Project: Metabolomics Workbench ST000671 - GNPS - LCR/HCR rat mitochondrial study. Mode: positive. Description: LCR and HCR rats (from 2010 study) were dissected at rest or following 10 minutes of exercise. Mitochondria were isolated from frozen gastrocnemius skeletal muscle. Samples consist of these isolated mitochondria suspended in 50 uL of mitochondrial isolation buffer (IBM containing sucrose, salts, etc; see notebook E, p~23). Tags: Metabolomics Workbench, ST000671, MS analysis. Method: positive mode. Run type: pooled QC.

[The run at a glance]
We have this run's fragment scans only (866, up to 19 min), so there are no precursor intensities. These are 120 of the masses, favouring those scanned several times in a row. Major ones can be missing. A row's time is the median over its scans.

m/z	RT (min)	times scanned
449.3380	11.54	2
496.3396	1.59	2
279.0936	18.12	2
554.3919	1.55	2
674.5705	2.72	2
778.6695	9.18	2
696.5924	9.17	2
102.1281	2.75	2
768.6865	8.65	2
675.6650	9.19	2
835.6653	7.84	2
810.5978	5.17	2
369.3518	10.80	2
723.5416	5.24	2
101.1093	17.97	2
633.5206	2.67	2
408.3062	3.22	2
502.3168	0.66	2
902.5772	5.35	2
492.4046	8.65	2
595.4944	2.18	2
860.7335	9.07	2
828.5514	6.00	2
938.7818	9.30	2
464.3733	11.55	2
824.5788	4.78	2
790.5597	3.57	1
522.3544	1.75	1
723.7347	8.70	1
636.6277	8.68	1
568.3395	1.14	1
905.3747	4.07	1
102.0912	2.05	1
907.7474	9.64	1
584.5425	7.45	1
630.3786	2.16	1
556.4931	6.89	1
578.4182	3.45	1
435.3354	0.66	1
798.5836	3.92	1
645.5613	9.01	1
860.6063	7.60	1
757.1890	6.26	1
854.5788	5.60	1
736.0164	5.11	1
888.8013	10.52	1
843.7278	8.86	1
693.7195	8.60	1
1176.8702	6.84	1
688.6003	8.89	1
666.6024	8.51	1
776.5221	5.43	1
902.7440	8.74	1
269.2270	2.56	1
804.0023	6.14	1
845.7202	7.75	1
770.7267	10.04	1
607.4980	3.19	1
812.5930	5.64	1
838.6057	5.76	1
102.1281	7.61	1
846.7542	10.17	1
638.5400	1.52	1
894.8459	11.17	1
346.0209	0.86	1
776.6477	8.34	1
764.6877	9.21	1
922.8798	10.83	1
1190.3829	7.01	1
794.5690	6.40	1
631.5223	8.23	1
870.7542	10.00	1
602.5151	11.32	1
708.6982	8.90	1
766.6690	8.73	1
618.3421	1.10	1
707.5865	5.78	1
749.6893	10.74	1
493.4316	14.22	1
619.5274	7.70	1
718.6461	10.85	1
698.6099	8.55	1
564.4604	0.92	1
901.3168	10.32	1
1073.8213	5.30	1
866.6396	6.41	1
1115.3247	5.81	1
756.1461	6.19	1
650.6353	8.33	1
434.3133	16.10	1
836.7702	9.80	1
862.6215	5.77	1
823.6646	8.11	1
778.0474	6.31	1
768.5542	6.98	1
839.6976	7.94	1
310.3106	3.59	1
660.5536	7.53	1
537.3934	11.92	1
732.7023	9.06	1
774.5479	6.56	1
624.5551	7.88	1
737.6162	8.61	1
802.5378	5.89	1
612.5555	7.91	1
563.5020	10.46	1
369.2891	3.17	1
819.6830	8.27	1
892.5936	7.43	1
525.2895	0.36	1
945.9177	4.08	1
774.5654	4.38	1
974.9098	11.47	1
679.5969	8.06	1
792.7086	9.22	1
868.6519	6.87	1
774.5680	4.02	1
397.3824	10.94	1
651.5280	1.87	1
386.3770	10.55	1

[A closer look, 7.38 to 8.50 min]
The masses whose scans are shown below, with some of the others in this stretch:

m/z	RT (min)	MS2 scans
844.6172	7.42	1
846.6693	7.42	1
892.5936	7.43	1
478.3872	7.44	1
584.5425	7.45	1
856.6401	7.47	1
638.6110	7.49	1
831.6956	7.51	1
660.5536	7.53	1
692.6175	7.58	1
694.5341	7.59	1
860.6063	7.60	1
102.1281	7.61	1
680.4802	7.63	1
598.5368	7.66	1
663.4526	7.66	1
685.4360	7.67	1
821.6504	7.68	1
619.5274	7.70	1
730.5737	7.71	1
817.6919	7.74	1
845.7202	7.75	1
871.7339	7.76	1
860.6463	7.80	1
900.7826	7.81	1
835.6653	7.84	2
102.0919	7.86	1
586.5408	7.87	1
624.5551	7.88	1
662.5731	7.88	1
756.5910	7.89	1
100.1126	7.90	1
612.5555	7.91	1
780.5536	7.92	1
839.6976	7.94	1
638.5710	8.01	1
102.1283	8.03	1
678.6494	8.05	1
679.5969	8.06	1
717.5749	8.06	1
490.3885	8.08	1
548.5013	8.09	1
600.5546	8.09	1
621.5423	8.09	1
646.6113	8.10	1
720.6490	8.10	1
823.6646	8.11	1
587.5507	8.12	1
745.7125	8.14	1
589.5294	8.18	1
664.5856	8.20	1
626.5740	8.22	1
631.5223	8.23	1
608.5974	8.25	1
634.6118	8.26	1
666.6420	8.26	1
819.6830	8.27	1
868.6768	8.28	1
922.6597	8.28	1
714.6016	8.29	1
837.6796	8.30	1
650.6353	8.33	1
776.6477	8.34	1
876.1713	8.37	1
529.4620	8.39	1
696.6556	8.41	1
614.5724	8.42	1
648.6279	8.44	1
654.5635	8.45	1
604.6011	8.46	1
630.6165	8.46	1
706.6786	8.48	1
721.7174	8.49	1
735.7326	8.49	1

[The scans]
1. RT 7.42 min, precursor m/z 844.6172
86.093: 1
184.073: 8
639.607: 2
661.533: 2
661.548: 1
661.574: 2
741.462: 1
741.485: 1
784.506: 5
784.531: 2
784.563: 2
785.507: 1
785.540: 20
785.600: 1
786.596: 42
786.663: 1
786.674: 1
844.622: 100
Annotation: Ion C48H88NNaO7P+, likely [M+Na]+ of C48H88NO7P; structure open. Likely class: Glycerophospholipids.
Fragment ions: 784.563: C45H80NNaO6P+ loss of C3H8O; 786.596: C48H83O6P+•; 844.622: C48H88NNaO7P+ precursor

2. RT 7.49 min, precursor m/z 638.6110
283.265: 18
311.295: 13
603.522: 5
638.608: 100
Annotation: Ion formula probably C40H80NO4+. This scan alone may not settle the call.
Fragment ions: 283.265: C18H35O2+; 311.295: C20H39O2+; 638.608: C40H80NO4+ precursor

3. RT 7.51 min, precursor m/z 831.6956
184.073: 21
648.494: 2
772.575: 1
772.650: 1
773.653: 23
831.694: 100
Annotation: Tentatively the lipid SM 42:1;O3 (C47H95N2O7P, [M+H]+).
Fragment ions: 184.073: C5H15NO4P+; 773.653: C44H90N2O6P+ loss of C3H6O; 831.694: C47H96N2O7P+ precursor

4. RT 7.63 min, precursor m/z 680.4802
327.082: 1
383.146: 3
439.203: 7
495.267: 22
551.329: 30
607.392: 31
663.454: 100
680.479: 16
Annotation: [M+NH4]+ of C42H63O4P, probably Tris(2,4-di-tert-butylphenyl)phosphate, CC(C)(C)c1ccc(OP(=O)(Oc2ccc(C(C)(C)C)cc2C(C)(C)C)Oc2ccc(C(C)(C)C)cc2C(C)(C)C)c(C(C)(C)C)c1. Likely class: Organic phosphoric acids and derivatives.
Fragment ions: 439.203: C26H32O4P+; 495.267: C30H40O4P+; 551.329: C34H48O4P+; 607.392: C38H56O4P+ loss of C4H11N; 663.454: C42H64O4P+ loss of NH3; 680.479: C42H67NO4P+ precursor
Ranked candidates for C42H63O4P [M+NH4]+: Tris(2,4-di-tert-butylphenyl)phosphate, CC(C)(C)c1ccc(OP(=O)(Oc2ccc(C(C)(C)C)cc2C(C)(C)C)Oc2ccc(C(C)(C)C)cc2C(C)(C)C)c(C(C)(C)C)c1: 0.73; tris(3,5-ditert-butylphenyl) phosphate, CC(C)(C)c1cc(OP(=O)(Oc2cc(C(C)(C)C)cc(C(C)(C)C)c2)Oc2cc(C(C)(C)C)cc(C(C)(C)C)c2)cc(C(C)(C)C)c1: 0.04; something else: 0.23

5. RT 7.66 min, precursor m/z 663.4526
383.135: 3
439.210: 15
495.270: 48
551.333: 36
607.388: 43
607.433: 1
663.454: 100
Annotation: Elutes with scan 4, and together they fit one molecule, C42H63O4P, as [M+NH4]+ there and [M+H]+ here. That would make the ion C42H64O4P+.

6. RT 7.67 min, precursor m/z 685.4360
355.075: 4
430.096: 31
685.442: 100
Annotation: Comes out with scan 4, and together they fit one molecule, C42H63O4P, as [M+NH4]+ there and [M+Na]+ here. The ion is then C42H63NaO4P+.

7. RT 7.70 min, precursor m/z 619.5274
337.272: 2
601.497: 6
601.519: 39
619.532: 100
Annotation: Ion C39H71O5+, likely [M+H]+ of C39H70O5; structure open.
Fragment ions: 601.519: C39H69O4+ loss of H2O; 619.532: C39H71O5+ precursor

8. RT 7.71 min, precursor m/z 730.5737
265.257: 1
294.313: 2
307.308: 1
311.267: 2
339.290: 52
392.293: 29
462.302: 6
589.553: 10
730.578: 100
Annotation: Tentatively the lipid PE O-36:2 (C41H80NO7P, [M+H]+).
Fragment ions: 339.290: C21H39O3+; 392.293: C20H43NO4P+; 730.578: C41H81NO7P+ precursor

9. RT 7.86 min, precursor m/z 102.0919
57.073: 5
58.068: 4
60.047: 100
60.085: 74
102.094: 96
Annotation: Ion formula probably C5H12NO+.

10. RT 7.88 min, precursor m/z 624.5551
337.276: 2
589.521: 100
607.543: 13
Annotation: Ion C38H74NO5+, likely [M+NH4]+ of C38H70O5; structure open. Likely class: Glycerolipids.
Fragment ions: 589.521: C38H69O4+ loss of H2O + NH3

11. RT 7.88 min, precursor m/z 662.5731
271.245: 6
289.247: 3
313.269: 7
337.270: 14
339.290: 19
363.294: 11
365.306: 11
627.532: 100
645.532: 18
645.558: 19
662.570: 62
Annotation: Ion formula probably C41H76NO5+. This scan alone may not settle the call.

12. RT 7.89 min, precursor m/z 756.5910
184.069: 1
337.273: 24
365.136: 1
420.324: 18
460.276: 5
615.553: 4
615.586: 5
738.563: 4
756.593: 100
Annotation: Ion formula C43H83NO7P+; adduct and structure open. This scan alone may not settle the call.

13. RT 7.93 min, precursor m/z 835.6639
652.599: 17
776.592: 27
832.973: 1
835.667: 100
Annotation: Likely the lipid SM 42:2;O2 (C47H93N2O6P, [M+Na]+).
Fragment ions: 776.592: C44H84NNaO6P+ loss of C3H9N; 835.667: C47H93N2NaO6P+ precursor

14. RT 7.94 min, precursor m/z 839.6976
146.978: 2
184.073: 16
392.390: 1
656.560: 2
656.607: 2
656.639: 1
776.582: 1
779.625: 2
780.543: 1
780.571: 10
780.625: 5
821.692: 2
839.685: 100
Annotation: Ion formula probably C49H96N2O6P+.

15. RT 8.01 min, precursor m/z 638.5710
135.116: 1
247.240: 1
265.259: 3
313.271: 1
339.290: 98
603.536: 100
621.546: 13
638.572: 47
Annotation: Level 3: DG 18:1_18:1 | C39H72O5 | [M+NH4]+.
Fragment ions: 339.290: C21H39O3+; 603.536: C39H71O4+ loss of H2O + NH3; 621.546: C39H73O5+ loss of NH3; 638.572: C39H76NO5+ precursor

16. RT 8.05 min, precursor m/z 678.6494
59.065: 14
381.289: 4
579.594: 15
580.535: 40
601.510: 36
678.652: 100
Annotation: Reads as inorganic or metal-containing ion.

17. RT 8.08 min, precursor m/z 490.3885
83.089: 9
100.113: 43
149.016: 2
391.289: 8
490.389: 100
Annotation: Ion C30H52NO4+, likely [M+H]+ of C30H51NO4; structure open.
Fragment ions: 100.113: C6H14N+; 490.389: C30H52NO4+ precursor

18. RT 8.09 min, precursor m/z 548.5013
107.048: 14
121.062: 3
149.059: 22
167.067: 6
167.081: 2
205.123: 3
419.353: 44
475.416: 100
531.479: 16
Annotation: [M+NH4]+ of C35H62O3; probably Irganox 1076, CCCCCCCCCCCCCCCCCCOC(=O)CCc1cc(C(C)(C)C)c(O)c(C(C)(C)C)c1 or a near isomer. Likely class: Fatty Acyls.
Fragment ions: 419.353: C27H47O3+; 475.416: C31H55O3+ loss of C4H11N; 531.479: C35H63O3+ loss of NH3
Ranked candidates for C35H62O3 [M+NH4]+: Irganox 1076, CCCCCCCCCCCCCCCCCCOC(=O)CCc1cc(C(C)(C)C)c(O)c(C(C)(C)C)c1: 0.45; octadecyl 3-(2,3-ditert-butyl-4-hydroxyphenyl)propanoate, CCCCCCCCCCCCCCCCCCOC(=O)CCc1ccc(O)c(C(C)(C)C)c1C(C)(C)C: 0.03; something else: 0.52

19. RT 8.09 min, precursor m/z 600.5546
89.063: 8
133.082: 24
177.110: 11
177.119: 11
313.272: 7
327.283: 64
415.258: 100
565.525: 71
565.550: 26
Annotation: Ion formula probably C36H74NO5+. This scan alone may not settle the call.

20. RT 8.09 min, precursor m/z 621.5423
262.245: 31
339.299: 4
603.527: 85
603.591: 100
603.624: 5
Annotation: Elutes with scan 15, and the two masses fit one molecule, C39H72O5, as [M+NH4]+ there and [M+H]+ here. So this ion is probably C39H73O5+.

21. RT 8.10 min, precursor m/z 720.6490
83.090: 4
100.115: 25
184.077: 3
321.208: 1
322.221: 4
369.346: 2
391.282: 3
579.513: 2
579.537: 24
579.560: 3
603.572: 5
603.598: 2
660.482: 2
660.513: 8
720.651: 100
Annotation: Ion formula probably C45H86NO5+. This scan alone may not settle the call.

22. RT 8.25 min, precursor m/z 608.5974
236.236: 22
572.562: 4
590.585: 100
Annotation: Ion formula C39H78NO3+; adduct and structure open.

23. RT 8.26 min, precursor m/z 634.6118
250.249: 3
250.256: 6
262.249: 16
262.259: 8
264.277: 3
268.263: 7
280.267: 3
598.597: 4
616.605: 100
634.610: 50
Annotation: Neutral losses: H2O to 616.605. Tentative formulas, best first: C41H80NO3+, score 0.79. Top candidate: [M+H]+ of C41H79NO3. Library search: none.

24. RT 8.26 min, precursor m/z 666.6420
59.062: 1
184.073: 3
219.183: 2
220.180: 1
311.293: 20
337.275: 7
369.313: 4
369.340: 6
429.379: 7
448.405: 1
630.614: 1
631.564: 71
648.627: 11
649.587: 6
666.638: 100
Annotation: Ion formula probably C42H84NO4+. This scan alone may not settle the call.

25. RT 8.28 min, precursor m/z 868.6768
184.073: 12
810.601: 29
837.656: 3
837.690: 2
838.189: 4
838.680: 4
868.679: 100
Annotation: Tentatively the lipid PC 40:0 (C48H96NO8P, [M+Na]+).
Fragment ions: 810.601: C44H86NNaO8P+ loss of C4H10; 868.679: C48H96NNaO8P+ precursor

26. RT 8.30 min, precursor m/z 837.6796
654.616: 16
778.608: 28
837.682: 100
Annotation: [M+Na]+ of SM 42:1;O2, C47H95N2O6P.
Fragment ions: 654.616: C42H81NNaO2+; 778.608: C44H86NNaO6P+ loss of C3H9N; 837.682: C47H95N2NaO6P+ precursor

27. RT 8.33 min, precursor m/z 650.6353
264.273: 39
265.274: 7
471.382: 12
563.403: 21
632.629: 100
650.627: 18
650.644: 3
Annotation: Ion formula probably C42H82NO3+. The selected precursor is its M+2 isotope peak.

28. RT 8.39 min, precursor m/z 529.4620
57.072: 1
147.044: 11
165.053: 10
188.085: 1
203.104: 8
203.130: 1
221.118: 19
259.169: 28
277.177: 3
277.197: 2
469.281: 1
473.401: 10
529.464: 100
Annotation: [M+H]+ of C35H60O3; a weak lead is CCCCCCCCCCCCCCCCCCOC(=O)C=Cc1cc(C(C)(C)C)c(O)c(C(C)(C)C)c1 or something close to it. This scan alone may not settle the call.
Fragment ions: 147.044: C9H7O2+; 221.118: C13H17O3+; 259.169: C17H23O2+; 473.401: C31H53O3+ loss of C4H8; 529.464: C35H61O3+ precursor

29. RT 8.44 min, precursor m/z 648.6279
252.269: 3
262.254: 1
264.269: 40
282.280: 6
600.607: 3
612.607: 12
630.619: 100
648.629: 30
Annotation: The fragments point to ceramide: Cer 18:1;O2/24:1, C42H81NO3, [M+H]+.
Fragment ions: 264.269: C18H34N+; 282.280: C18H36NO+; 630.619: C42H80NO2+ loss of H2O; 648.629: C42H82NO3+ precursor

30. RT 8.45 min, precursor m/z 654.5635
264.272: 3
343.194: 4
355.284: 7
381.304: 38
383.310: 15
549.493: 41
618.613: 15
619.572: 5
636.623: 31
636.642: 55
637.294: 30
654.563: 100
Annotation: Ion formula probably C39H76NO6+. This scan alone may not settle the call.

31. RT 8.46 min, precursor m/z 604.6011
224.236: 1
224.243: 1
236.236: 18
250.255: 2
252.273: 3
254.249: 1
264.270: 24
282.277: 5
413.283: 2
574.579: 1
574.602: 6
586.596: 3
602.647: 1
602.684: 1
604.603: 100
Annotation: Ion formula probably C40H78NO2+. This ion alone may not settle the call.

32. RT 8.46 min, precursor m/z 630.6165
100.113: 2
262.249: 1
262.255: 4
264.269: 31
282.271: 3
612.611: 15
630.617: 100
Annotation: Appears at about the same time as scan 29, and together they fit one molecule, C42H81NO3, as [M+H]+ there and [M+H-H2O]+ here. That would make the ion C42H80NO2+.
Fragment ions: 100.113: C6H14N+; 264.269: C18H34N+; 612.611: C42H78NO+ loss of H2O; 630.617: C42H80NO2+ precursor

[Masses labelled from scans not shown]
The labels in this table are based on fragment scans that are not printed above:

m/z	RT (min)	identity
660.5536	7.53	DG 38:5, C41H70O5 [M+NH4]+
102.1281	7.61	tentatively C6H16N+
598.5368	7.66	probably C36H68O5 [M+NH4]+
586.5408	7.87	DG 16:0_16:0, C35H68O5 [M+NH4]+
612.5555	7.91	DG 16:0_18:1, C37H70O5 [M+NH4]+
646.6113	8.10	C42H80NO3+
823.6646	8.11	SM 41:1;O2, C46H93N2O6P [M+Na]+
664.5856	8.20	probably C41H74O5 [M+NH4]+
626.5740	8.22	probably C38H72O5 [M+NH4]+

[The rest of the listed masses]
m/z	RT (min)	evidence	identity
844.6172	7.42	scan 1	probably C48H88NO7P [M+Na]+
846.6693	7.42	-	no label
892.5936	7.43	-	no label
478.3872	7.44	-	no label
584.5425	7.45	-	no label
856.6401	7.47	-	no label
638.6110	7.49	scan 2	tentatively C40H80NO4+
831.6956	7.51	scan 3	tentatively SM 42:1;O3, C47H95N2O7P [M+H]+
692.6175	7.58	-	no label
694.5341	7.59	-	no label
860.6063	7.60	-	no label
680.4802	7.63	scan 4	likely Tris(2,4-di-tert-butylphenyl)phosphate, C42H63O4P [M+NH4]+, usually a lab contaminant
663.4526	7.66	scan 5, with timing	probably [M+H]+ of the molecule that gives 680.4802 (likely Tris(2,4-di-tert-butylphenyl)phosphate), usually a lab contaminant
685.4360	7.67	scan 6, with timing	probably [M+Na]+ of the molecule that gives 680.4802 (likely Tris(2,4-di-tert-butylphenyl)phosphate), usually a lab contaminant
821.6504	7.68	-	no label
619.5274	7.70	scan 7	probably C39H70O5 [M+H]+
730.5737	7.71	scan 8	tentatively PE O-36:2, C41H80NO7P [M+H]+
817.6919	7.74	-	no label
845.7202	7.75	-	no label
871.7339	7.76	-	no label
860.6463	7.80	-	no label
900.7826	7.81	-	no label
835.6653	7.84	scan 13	likely SM 42:2;O2, C47H93N2O6P [M+Na]+
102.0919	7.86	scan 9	tentatively C5H12NO+
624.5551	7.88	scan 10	probably C38H70O5 [M+NH4]+
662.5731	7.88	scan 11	tentatively C41H76NO5+
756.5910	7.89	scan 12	probably C43H83NO7P+
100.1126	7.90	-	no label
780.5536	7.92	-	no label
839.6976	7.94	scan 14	tentatively C49H96N2O6P+
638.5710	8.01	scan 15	DG 18:1_18:1, C39H72O5 [M+NH4]+
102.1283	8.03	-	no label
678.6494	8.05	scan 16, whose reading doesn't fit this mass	no label
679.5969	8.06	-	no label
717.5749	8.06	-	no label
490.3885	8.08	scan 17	probably C30H51NO4 [M+H]+
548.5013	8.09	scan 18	likely Irganox 1076 or an isomer, C35H62O3 [M+NH4]+, usually a lab contaminant
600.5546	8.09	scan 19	tentatively C36H74NO5+
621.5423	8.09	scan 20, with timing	probably [M+H]+ of the molecule that gives 638.5710 (DG 18:1_18:1)
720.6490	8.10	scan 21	tentatively C45H86NO5+
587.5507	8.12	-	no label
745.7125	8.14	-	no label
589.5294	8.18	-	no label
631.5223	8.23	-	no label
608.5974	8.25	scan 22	probably C39H78NO3+
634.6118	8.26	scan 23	no label
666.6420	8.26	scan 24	tentatively C42H84NO4+
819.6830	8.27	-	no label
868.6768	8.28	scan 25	tentatively PC 40:0, C48H96NO8P [M+Na]+
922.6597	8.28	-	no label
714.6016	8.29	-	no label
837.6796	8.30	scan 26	SM 42:1;O2, C47H95N2O6P [M+Na]+
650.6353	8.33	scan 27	perhaps an isotope peak of C42H82NO3+
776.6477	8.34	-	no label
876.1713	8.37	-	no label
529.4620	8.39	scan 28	tentatively CCCCCCCCCCCCCCCCCCOC(=O)C=Cc1cc(C(C)(C)C)c(O)c(C(C)(C)C)c1 or an isomer, C35H60O3 [M+H]+, usually a lab contaminant
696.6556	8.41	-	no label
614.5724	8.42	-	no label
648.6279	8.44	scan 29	Cer 18:1;O2/24:1, C42H81NO3 [M+H]+
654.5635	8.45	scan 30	tentatively C39H76NO6+
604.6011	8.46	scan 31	tentatively C40H78NO2+
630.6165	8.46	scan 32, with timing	probably [M+H-H2O]+ of the molecule that gives 648.6279 (Cer 18:1;O2/24:1)
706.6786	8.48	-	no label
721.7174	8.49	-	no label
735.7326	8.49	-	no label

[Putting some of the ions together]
- At 7.63 min, 3 masses probably come from one molecule, likely Tris(2,4-di-tert-butylphenyl)phosphate (C42H63O4P), usually a lab contaminant: 680.4802 [M+NH4]+, 663.4526 [M+H]+ and 685.4360 [M+Na]+.
- At 8.01 min, 2 masses probably come from one molecule, DG 18:1_18:1 (C39H72O5): 638.5710 [M+NH4]+ and 621.5423 [M+H]+.
- At 8.44 min, 2 masses probably come from one molecule, Cer 18:1;O2/24:1 (C42H81NO3): 648.6279 [M+H]+ and 630.6165 [M+H-H2O]+.